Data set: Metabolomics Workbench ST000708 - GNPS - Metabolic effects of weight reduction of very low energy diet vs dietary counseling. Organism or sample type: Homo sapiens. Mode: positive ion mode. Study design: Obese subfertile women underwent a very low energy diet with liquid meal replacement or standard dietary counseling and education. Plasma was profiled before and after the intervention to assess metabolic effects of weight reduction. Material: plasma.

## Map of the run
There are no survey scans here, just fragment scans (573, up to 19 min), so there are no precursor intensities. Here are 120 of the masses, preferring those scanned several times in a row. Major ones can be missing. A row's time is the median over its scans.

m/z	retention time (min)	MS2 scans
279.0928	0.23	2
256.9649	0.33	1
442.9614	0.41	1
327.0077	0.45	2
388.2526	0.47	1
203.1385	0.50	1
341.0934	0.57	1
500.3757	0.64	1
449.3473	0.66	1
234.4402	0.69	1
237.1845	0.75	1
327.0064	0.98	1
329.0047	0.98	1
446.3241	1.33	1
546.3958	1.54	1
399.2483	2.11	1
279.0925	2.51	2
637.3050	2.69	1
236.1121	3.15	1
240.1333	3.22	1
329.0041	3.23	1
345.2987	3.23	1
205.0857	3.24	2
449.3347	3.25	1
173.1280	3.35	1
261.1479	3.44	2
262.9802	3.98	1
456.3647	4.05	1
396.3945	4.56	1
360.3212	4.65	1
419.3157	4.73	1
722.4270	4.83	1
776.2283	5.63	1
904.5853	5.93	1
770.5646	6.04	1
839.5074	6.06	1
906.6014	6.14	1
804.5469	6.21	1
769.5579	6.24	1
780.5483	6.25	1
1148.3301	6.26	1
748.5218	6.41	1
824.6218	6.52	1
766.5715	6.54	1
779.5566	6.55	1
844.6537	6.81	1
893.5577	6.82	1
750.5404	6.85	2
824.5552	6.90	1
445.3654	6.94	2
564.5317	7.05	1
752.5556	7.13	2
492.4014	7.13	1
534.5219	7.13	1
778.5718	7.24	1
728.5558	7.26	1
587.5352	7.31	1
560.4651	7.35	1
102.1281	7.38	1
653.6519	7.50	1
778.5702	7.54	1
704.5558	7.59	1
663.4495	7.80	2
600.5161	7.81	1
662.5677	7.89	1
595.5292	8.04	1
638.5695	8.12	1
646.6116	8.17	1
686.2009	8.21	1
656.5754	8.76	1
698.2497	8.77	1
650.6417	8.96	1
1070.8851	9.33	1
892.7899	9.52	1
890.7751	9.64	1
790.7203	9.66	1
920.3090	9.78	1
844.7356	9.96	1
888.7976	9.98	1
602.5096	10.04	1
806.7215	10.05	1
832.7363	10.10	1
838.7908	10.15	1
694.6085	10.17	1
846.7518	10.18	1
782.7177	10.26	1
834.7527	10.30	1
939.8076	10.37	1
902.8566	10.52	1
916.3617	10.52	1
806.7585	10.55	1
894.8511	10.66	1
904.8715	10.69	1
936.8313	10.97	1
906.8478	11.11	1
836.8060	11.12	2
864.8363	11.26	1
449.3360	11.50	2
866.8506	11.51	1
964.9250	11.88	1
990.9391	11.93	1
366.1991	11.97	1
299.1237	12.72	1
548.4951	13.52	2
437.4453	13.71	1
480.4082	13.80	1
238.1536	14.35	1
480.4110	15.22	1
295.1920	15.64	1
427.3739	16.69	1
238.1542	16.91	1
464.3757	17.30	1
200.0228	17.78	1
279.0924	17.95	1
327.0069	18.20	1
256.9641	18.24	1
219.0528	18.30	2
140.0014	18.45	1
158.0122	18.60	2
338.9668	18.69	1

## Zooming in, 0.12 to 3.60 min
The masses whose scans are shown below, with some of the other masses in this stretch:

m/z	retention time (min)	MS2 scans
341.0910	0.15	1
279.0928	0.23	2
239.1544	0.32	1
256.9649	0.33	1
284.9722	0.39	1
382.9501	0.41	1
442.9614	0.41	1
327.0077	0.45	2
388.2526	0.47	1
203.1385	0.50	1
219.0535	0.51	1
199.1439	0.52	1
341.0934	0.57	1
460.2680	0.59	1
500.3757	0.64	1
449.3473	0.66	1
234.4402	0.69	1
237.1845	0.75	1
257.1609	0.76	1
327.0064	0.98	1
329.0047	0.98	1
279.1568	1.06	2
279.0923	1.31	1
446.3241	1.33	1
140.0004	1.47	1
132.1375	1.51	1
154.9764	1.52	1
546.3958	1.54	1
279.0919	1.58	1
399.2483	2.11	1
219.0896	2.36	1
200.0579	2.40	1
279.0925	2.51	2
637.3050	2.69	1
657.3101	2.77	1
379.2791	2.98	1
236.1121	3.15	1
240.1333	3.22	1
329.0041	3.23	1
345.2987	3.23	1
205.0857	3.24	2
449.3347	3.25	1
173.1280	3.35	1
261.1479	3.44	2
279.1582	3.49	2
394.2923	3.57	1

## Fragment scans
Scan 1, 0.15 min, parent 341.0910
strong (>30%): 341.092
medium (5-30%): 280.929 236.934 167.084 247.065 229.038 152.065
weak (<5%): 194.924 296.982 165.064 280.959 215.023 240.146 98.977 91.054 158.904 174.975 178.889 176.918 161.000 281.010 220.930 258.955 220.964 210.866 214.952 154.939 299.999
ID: Ion formula probably C19H18O4P+. A better scan would help confirm this.

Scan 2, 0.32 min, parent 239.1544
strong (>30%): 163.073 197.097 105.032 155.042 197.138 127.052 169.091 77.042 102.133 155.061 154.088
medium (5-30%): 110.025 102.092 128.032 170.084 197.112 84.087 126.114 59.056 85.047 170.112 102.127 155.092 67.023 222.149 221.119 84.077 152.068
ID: By mass alone: 102.127 C6H16N+, 102.092 C5H12NO+.

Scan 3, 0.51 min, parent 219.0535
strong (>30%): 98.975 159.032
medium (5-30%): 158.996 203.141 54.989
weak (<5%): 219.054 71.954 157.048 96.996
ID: Reads as metal adduct ion.

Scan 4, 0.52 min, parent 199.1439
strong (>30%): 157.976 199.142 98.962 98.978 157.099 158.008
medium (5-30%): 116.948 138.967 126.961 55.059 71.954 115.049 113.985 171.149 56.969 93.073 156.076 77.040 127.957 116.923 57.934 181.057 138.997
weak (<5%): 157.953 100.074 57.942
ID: Losses from the precursor: CO to 171.149. By mass alone: 171.149 C9H19N2O+, 115.049 C4H7N2O2+.

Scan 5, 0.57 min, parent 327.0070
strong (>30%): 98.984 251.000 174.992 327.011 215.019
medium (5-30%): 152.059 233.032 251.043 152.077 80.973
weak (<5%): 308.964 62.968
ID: Ion formula probably C9H19Cl3O4P+.

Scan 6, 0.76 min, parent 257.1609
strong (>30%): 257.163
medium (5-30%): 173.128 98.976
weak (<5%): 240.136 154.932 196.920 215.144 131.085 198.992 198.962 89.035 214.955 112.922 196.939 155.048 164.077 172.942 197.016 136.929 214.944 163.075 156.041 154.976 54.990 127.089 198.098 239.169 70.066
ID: Ion formula probably C14H22N2NaO+. This ion alone may not settle the call.

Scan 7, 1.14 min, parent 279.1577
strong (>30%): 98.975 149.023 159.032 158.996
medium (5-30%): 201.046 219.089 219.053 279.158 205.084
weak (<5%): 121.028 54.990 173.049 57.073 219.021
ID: Probably not a sample metabolite as such: calcium adduct ion, CaC10H27N2O4+.

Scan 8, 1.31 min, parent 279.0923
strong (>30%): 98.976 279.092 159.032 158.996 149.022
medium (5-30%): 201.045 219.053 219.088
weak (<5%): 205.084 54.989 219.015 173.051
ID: The ion is C18H16OP+. Much of the strong signal is not assigned to this ion.

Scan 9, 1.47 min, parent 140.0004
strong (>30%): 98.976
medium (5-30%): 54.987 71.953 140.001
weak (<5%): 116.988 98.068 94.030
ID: Reads as inorganic or metal-containing ion.

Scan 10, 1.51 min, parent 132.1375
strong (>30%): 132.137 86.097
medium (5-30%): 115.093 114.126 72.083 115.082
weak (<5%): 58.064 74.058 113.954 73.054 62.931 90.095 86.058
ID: Likely formula C7H17NO ([M+H]+, ion C7H18NO+). Likely class: Organonitrogen compounds.
Peaks:
58.064 = C3H8N+ (C4H10O lost)
86.097 = C5H12N+ (C2H6O lost)
114.126 = C7H16N+ (H2O lost)
132.137 = C7H18NO+ precursor

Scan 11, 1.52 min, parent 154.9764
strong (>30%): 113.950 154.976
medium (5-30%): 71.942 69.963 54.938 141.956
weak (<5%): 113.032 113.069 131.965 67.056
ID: Reads as inorganic or metal-containing ion.

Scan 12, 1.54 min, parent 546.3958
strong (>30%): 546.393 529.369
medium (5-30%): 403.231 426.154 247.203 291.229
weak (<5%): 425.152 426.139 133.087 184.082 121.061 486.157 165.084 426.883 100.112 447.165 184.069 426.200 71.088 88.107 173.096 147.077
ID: Losses from the precursor: NH3 to 529.369. By mass alone: 100.112 C6H14N+.

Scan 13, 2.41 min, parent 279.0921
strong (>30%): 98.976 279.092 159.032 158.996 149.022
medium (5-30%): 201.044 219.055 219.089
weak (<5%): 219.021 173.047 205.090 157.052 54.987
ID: Ion formula probably C18H16OP+. The call may need more than this one scan. Much of the strong signal is not assigned to this ion.

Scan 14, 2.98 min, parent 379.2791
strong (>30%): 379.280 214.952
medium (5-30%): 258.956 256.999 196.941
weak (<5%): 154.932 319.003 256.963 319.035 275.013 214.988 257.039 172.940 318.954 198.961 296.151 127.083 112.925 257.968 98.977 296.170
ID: Ion formula probably C21H40NaO4+. This ion alone may not settle the call.

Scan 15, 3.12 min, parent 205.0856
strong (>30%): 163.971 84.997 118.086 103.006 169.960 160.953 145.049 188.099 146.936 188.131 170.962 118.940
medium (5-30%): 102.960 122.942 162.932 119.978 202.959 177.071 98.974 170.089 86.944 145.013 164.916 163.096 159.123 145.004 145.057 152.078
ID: Unknown.

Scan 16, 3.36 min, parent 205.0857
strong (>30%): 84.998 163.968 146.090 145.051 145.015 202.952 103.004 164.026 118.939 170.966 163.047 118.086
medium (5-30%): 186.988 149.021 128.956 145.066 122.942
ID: Ion formula probably C12H13O3+. The call may need more than this one scan. Much of the strong signal is not assigned to this ion.

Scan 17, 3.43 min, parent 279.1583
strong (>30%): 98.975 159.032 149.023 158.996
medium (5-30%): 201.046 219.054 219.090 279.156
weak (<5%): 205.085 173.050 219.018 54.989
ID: Probably not a sample metabolite as such: calcium adduct ion, CaC10H27N2O4+.

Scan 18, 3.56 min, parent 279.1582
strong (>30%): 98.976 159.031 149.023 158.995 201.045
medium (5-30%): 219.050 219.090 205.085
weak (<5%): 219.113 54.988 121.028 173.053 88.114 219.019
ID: Ion formula probably C16H23O4+. Possibly formed in the source. Much of the strong signal is not assigned to this ion.

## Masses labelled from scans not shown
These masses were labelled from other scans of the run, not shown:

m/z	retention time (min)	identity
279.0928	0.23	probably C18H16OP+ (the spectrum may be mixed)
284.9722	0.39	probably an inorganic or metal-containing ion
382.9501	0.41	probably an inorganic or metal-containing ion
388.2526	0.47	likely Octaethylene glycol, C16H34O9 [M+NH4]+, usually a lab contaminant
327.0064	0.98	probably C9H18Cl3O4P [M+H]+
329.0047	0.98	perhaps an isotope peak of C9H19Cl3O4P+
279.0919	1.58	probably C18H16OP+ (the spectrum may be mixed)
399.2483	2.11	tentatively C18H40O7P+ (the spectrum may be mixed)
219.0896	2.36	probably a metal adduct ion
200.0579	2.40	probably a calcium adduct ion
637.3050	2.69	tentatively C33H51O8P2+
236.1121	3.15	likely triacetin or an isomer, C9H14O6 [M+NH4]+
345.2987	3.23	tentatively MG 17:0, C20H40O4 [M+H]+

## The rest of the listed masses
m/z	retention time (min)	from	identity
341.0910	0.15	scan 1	tentatively C19H18O4P+
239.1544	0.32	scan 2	unlabelled
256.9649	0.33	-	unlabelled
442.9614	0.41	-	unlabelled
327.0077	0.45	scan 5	tentatively C9H19Cl3O4P+
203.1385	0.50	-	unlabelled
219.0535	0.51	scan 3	probably a metal adduct ion
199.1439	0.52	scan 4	unlabelled
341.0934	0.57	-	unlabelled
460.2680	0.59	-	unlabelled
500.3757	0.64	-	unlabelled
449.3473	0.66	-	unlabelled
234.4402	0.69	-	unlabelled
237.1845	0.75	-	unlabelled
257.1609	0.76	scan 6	tentatively C14H22N2NaO+
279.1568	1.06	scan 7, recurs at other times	probably a calcium adduct ion (perhaps background, or a peak's tail)
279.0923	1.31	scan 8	probably C18H16OP+ (the spectrum may be mixed)
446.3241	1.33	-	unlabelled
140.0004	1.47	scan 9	probably an inorganic or metal-containing ion
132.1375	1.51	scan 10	probably C7H17NO [M+H]+
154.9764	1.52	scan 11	probably an inorganic or metal-containing ion
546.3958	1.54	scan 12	unlabelled
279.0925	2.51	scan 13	tentatively C18H16OP+ (the spectrum may be mixed)
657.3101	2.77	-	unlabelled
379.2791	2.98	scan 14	tentatively C21H40NaO4+
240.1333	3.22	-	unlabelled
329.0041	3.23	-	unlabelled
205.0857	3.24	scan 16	tentatively C12H13O3+ (the spectrum may be mixed)
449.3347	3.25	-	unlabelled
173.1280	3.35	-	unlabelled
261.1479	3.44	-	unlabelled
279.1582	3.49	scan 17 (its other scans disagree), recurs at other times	probably a calcium adduct ion (perhaps background, or a peak's tail)
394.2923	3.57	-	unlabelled